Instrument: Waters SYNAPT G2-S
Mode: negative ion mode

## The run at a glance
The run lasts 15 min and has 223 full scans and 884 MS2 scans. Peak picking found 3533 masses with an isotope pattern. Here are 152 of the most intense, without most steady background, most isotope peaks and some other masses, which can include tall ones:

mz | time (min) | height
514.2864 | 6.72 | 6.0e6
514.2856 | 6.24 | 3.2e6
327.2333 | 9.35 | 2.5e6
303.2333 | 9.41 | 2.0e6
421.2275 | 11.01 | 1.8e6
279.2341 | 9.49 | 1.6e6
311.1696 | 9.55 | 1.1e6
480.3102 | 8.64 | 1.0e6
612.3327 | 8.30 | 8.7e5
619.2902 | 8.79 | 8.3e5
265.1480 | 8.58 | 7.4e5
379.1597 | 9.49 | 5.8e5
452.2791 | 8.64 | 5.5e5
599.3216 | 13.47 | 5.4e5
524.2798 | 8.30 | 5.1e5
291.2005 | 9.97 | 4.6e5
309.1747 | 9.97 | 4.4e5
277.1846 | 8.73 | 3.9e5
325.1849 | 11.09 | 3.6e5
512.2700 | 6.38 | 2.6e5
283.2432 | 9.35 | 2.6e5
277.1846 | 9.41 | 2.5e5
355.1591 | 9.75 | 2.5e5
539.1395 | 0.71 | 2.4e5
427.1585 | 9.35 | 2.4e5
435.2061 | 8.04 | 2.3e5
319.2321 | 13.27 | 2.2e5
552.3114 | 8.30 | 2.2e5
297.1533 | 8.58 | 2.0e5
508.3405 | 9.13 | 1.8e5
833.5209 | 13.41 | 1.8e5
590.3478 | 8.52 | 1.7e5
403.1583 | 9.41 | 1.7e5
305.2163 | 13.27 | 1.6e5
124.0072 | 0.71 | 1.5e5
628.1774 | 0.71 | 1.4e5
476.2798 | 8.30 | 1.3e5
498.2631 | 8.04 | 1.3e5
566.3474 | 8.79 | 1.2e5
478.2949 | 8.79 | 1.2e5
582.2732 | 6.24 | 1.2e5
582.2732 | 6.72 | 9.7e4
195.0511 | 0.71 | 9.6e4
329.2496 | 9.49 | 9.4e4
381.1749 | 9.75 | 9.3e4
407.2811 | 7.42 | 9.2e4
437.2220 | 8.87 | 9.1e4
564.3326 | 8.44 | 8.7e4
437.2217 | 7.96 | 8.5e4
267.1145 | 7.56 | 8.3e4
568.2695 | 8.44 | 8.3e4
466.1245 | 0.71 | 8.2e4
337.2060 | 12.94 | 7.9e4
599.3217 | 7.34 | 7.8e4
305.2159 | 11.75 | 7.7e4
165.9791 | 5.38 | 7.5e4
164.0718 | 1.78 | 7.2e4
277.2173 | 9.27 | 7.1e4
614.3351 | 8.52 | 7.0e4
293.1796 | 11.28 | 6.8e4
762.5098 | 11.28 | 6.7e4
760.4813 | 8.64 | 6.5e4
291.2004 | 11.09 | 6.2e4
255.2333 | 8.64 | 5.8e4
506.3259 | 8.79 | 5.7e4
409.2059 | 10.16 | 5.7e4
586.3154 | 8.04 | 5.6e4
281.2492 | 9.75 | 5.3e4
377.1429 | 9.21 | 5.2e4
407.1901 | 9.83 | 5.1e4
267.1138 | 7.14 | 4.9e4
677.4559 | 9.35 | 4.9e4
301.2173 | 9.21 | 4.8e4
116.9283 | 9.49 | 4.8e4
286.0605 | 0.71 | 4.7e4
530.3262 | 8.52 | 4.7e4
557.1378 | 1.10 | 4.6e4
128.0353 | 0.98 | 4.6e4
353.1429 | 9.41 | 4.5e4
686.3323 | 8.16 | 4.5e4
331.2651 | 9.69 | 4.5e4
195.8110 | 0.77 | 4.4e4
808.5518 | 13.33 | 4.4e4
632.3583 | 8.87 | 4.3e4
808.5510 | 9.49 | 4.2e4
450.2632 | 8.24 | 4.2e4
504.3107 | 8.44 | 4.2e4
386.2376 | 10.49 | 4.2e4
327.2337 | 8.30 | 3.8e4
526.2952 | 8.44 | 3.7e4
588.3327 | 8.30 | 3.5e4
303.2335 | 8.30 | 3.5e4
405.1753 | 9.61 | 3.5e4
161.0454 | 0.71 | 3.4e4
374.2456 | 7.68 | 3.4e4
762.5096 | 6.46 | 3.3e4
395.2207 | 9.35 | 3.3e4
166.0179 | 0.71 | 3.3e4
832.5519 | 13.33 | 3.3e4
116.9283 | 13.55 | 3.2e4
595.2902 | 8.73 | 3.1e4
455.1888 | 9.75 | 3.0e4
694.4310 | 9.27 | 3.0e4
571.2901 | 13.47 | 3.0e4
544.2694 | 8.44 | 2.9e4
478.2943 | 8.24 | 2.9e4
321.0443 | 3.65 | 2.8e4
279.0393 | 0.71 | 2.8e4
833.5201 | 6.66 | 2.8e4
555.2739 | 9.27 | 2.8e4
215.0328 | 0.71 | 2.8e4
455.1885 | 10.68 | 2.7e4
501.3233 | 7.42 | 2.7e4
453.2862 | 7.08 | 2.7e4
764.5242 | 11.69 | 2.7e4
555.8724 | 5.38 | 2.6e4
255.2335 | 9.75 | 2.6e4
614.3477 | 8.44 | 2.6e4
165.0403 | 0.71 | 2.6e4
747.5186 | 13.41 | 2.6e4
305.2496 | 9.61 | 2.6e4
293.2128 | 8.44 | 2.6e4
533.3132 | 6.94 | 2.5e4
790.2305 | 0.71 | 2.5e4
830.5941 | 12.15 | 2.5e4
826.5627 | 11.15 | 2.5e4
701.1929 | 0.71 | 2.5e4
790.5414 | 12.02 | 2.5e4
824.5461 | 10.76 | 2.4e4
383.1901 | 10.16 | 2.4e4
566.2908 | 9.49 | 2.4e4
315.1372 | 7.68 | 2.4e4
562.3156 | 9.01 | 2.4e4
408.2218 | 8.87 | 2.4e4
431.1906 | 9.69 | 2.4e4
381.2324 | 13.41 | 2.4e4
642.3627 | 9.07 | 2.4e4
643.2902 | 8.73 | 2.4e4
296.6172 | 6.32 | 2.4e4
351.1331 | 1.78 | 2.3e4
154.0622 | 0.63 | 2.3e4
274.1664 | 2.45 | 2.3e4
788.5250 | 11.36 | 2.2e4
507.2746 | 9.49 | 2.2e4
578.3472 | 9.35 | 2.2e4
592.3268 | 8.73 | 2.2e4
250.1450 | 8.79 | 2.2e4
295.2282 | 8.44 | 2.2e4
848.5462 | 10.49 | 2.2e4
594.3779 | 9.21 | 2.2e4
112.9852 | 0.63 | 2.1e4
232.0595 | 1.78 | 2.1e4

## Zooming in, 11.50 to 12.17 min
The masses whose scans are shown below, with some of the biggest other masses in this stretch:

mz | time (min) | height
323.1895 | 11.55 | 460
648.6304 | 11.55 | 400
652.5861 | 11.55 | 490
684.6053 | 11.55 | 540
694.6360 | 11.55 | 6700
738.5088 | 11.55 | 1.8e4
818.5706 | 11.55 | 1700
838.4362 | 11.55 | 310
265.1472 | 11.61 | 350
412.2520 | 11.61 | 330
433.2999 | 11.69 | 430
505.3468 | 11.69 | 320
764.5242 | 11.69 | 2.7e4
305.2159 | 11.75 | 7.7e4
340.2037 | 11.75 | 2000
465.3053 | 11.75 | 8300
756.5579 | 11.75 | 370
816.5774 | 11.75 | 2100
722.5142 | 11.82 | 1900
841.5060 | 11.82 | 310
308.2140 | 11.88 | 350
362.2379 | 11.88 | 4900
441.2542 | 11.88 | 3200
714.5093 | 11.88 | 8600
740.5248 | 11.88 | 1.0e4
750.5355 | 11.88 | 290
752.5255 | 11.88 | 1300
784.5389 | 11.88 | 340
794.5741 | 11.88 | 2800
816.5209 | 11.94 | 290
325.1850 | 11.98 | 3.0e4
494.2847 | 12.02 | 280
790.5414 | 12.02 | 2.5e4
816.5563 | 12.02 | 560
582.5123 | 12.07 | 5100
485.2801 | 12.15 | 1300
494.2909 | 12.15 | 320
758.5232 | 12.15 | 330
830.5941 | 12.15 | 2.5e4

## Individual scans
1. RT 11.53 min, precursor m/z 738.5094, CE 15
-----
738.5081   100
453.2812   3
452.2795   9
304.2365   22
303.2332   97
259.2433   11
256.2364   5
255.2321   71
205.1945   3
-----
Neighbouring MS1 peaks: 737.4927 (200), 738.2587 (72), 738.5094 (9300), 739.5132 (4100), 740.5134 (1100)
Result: [M-H]- of PE 16:0_20:4, C41H74NO8P (rule-based lipid annotation). Double-bond positions are not determined.
Fragment ions: 259.2433 C19H31-; 303.2332 C20H31O2-; 452.2795 C21H43NO7P-; 738.5081 C41H73NO8P- precursor

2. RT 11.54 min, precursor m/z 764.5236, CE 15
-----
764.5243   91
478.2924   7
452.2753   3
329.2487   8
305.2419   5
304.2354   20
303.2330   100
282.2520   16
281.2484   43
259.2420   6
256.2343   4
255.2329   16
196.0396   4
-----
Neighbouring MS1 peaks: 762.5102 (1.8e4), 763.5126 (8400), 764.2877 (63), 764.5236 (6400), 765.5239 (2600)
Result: PE 18:1_20:4, C43H76NO8P, [M-H]-; phosphatidylethanolamine by its class-specific fragments.
Fragment ions: 255.2329 C16H31O2-; 281.2484 C18H33O2-; 303.2330 C20H31O2-; 329.2487 C22H33O2-; 764.5243 C43H75NO8P- precursor

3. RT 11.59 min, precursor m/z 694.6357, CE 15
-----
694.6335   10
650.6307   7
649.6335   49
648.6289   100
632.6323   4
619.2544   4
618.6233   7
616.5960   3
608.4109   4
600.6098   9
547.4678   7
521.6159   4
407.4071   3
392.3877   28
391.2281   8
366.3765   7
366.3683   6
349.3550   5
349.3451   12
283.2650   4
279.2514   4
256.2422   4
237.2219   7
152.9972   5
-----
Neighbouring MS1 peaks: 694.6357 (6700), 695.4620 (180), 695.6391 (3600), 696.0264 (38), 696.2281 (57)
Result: The ion is C43H84NO5-. This scan alone may not settle the call. (p = 0.96).
Fragment ions: 237.2219 C16H29O-; 600.6098 C41H78NO- (loss of C2H6O4); 648.6289 C42H82NO3- (loss of CH2O2); 694.6335 C43H84NO5- precursor

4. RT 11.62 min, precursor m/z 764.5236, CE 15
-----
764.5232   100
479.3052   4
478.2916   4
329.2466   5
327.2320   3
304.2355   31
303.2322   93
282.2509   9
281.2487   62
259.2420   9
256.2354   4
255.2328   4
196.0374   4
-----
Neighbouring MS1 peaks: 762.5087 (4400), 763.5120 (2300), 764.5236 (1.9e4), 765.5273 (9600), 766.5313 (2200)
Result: Level 3: PE 18:1_20:4 | C43H76NO8P | [M-H]-. Chain lengths come from the fragments; sn-positions and double-bond positions are open.
Fragment ions: 196.0374 C5H11NO5P-; 255.2328 C16H31O2-; 281.2487 C18H33O2-; 764.5232 C43H75NO8P- precursor

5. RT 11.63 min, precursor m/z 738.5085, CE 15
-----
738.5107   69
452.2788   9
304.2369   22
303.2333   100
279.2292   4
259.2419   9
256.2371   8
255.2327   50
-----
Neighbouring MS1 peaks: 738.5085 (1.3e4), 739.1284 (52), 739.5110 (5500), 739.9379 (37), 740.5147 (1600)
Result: Level 3: PE 16:0_20:4 | C41H74NO8P | [M-H]-. Chain lengths come from the fragments; sn-positions and double-bond positions are open.
Fragment ions: 255.2327 C16H31O2-; 303.2333 C20H31O2-; 452.2788 C21H43NO7P-; 738.5107 C41H73NO8P- precursor

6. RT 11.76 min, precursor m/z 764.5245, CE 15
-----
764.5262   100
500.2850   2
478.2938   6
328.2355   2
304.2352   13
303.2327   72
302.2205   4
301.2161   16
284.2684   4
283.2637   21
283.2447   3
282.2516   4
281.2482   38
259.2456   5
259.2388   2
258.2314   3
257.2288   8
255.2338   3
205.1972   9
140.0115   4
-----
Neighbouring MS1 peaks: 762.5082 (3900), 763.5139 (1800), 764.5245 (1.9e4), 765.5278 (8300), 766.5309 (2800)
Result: Fragments are those of a phosphatidylethanolamine. Mass fits PE 38:5, C43H76NO8P, as [M-H]-. Only the total of carbons and double bonds is known.
Fragment ions: 140.0115 C2H7NO4P-; 205.1972 C15H25-; 255.2338 C16H31O2-; 281.2482 C18H33O2-; 283.2637 C18H35O2-; 303.2327 C20H31O2-; 478.2938 C23H45NO7P-; 764.5262 C43H75NO8P- precursor

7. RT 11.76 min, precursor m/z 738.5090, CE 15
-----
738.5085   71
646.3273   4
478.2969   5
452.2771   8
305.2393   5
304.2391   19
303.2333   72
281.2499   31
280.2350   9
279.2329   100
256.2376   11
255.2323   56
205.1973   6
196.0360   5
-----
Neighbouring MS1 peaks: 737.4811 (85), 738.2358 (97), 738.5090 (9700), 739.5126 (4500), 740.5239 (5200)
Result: Ion formula probably C41H73NO8P-. The call may need more than this one scan. (p = 0.68).
Fragment ions: 205.1973 C15H25-; 255.2323 C16H31O2-; 279.2329 C18H31O2-; 303.2333 C20H31O2-; 738.5085 C41H73NO8P- precursor

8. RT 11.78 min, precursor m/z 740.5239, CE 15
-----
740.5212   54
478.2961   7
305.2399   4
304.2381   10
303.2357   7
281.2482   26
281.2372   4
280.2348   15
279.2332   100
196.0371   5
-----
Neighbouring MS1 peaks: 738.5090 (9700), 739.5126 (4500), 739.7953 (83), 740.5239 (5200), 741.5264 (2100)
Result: [M-H]- of PE 18:1_18:2, C41H76NO8P (rule-based lipid annotation).
Fragment ions: 279.2332 C18H31O2-; 281.2482 C18H33O2-; 740.5212 C41H75NO8P- precursor

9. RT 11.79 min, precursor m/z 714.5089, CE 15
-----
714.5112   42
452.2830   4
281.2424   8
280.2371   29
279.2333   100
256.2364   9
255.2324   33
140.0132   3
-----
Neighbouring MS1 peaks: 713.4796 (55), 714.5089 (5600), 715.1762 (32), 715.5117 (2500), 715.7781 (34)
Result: [M-H]- of PE 16:0_18:2, C39H74NO8P (rule-based lipid annotation). Double-bond positions are not determined.
Fragment ions: 255.2324 C16H31O2-; 279.2333 C18H31O2-; 714.5112 C39H73NO8P- precursor

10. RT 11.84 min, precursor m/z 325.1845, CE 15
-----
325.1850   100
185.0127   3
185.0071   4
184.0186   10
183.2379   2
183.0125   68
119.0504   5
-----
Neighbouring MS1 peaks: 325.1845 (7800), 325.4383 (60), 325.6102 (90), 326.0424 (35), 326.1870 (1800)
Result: Likely formula C18H30O3S ([M-H]-, ion C18H29O3S-). (p = 0.92). Class: Benzene and substituted derivatives. This scan alone may not settle the call.
Candidates for C18H30O3S [M-H]-, with the chance of each: Dodecylbenzenesulfonic acid, CCCCCCCCCCCCc1ccc(S(=O)(=O)O)cc1, p=0.10; 4-dodecan-3-ylbenzenesulfonic acid, CCCCCCCCCC(CC)c1ccc(S(=O)(=O)O)cc1, p=0.04; other, p=0.86
Fragment ions: 119.0504 C8H7O-; 183.0125 C8H7O3S-; 325.1850 C18H29O3S- precursor

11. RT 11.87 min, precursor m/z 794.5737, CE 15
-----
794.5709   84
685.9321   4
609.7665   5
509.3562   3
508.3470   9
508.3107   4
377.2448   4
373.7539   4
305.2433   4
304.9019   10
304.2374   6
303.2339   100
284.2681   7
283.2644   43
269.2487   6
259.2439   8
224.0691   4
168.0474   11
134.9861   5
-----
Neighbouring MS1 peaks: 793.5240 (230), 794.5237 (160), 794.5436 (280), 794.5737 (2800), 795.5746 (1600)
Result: No confident formula. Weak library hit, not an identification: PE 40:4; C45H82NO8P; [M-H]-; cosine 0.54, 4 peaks.

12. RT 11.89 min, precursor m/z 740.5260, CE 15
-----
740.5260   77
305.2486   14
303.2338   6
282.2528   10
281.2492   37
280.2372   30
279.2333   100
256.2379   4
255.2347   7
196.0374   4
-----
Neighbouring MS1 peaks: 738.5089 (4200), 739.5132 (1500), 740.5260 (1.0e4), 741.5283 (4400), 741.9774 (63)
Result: [M-H]- of PE 18:1_18:2, C41H76NO8P (rule-based lipid annotation).
Fragment ions: 196.0374 C5H11NO5P-; 279.2333 C18H31O2-; 281.2492 C18H33O2-; 303.2338 C20H31O2-; 305.2486 C20H33O2-; 740.5260 C41H75NO8P- precursor

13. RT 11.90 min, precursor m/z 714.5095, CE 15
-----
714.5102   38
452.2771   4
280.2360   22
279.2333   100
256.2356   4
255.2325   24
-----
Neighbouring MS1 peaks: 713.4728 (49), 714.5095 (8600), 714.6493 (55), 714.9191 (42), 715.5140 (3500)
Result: Level 3: PE 16:0_18:2 | C39H74NO8P | [M-H]-. Double-bond positions are not determined.
Fragment ions: 255.2325 C16H31O2-; 279.2333 C18H31O2-; 714.5102 C39H73NO8P- precursor

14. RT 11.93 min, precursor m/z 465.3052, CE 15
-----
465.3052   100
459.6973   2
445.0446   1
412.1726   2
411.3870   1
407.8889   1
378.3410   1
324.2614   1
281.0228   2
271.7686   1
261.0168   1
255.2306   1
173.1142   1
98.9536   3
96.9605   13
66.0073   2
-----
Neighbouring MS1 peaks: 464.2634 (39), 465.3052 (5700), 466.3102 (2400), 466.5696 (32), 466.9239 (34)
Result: Tentatively cholesterol sulfate, CC(C)CCCC(C)C1CCC2C3CC=C4CC(OS(=O)(=O)O)CCC4(C)C3CCC12C or a related isomer (C27H46O4S, [M-H]-). (p = 0.52). Class: Steroids and steroid derivatives.
Candidates for C27H46O4S [M-H]-, with the chance of each: cholesterol sulfate, CC(C)CCCC(C)C1CCC2C3CC=C4CC(OS(=O)(=O)O)CCC4(C)C3CCC12C, p=0.34; 5a-cholest-7-en-3b-ol sulfate, CC(C)CCCC(C)C1CCC2C3=CCC4CC(OS(=O)(=O)O)CCC4(C)C3CCC21C, p=0.06; CC(C)CCCC(C)C1CCC2C3CC=C4C(OS(=O)(=O)O)CCCC4(C)C3CCC12C, p=0.04; other, p=0.56
Fragment ions: 96.9605 HO4S-; 465.3052 C27H45O4S- precursor

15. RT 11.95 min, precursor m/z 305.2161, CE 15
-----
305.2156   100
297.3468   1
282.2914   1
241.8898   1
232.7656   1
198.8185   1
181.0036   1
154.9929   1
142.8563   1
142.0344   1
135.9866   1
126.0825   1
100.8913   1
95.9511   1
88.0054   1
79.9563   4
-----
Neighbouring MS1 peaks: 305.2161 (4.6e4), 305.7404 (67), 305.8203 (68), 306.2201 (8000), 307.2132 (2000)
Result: Ion formula probably C16H33O3S-.

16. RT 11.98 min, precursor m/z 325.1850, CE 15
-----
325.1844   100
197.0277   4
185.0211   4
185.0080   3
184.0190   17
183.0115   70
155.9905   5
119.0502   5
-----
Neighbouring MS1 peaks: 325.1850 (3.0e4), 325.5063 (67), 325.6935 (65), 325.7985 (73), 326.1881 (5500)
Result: Likely formula C18H30O3S ([M-H]-, ion C18H29O3S-). (p = 0.93). Class: Benzene and substituted derivatives. This scan alone may not settle the call.
Candidates for C18H30O3S [M-H]-, with the chance of each: Dodecylbenzenesulfonic acid, CCCCCCCCCCCCc1ccc(S(=O)(=O)O)cc1, p=0.23; 4-dodecan-3-ylbenzenesulfonic acid, CCCCCCCCCC(CC)c1ccc(S(=O)(=O)O)cc1, p=0.04; 2-dodecylbenzenesulfonic acid, CCCCCCCCCCCCc1ccccc1S(=O)(=O)O, p=0.04; other, p=0.69
Fragment ions: 119.0502 C8H7O-; 183.0115 C8H7O3S-; 197.0277 C9H9O3S-; 325.1844 C18H29O3S- precursor

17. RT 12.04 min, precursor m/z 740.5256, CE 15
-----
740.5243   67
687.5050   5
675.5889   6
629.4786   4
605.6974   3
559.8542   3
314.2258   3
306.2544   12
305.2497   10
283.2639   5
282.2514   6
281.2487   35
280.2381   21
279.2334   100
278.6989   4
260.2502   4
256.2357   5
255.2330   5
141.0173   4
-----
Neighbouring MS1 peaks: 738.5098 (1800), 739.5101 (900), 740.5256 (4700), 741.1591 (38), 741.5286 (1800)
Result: Likely formula C41H76NO8P ([M-H]-, ion C41H75NO8P-). (p = 0.92).
Fragment ions: 255.2330 C16H31O2-; 279.2334 C18H31O2-; 281.2487 C18H33O2-; 283.2639 C18H35O2-; 305.2497 C20H33O2-; 740.5243 C41H75NO8P- precursor

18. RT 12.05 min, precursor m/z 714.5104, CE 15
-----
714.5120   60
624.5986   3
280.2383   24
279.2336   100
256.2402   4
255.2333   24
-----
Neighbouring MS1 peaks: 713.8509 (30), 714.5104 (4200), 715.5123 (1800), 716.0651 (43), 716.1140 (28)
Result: Lipid: PE 16:0_18:2 (C39H74NO8P, [M-H]-).
Fragment ions: 255.2333 C16H31O2-; 279.2336 C18H31O2-; 714.5120 C39H73NO8P- precursor

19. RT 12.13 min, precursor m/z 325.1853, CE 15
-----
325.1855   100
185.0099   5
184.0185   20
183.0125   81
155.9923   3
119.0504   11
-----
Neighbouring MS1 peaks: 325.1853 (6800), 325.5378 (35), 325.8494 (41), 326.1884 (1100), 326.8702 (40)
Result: Tentatively 4-dodecan-6-ylbenzenesulfonic acid, CCCCCCC(CCCCC)c1ccc(S(=O)(=O)O)cc1 or a related isomer (C18H30O3S, [M-H]-). (p = 0.51). Class: Benzene and substituted derivatives. This scan alone may not settle the call.
Fragment ions: 119.0504 C8H7O-; 183.0125 C8H7O3S-; 325.1855 C18H29O3S- precursor

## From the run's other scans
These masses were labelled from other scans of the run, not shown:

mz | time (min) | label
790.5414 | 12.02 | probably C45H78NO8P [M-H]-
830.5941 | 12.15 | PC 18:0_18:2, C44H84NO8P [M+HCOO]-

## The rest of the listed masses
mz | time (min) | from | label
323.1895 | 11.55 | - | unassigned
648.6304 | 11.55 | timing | probably [M-H]- of the molecule that gives 694.6360 (C42H83NO3)
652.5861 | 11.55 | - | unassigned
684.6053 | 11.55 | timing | probably [M+Cl]- of the molecule that gives 694.6360 (C42H83NO3)
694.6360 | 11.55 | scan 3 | probably C43H84NO5-, which with 648.6304 and 684.6053 fits [M+HCOO]- of C42H83NO3
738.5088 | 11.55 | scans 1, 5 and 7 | PE 16:0_20:4, C41H74NO8P [M-H]-
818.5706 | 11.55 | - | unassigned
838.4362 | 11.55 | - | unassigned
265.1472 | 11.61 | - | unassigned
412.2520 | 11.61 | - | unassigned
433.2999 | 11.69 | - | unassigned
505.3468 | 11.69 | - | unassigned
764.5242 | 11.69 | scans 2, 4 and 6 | PE 18:1_20:4, C43H76NO8P [M-H]-
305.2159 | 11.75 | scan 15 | tentatively C16H33O3S-
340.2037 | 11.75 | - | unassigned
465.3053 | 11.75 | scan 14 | tentatively cholesterol sulfate or an isomer, C27H46O4S [M-H]-
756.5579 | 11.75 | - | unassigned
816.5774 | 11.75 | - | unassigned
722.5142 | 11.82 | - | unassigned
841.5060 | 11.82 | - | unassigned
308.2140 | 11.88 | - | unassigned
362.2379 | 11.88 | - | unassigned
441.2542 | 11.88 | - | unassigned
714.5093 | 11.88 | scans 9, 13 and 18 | PE 16:0_18:2, C39H74NO8P [M-H]-
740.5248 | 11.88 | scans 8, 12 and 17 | PE 18:1_18:2, C41H76NO8P [M-H]-
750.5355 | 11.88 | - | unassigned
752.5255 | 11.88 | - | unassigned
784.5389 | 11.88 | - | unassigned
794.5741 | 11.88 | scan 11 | unassigned
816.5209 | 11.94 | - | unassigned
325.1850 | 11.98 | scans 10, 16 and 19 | tentatively 4-dodecan-6-ylbenzenesulfonic acid or an isomer, C18H30O3S [M-H]-, usually a lab contaminant
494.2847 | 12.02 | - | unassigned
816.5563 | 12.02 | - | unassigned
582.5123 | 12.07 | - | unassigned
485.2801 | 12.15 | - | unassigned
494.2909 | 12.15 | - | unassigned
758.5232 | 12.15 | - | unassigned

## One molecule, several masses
- At 11.55 min, 3 masses probably come from one molecule, C42H83NO3: 694.6360 [M+HCOO]-, 648.6304 [M-H]- and 684.6053 [M+Cl]-.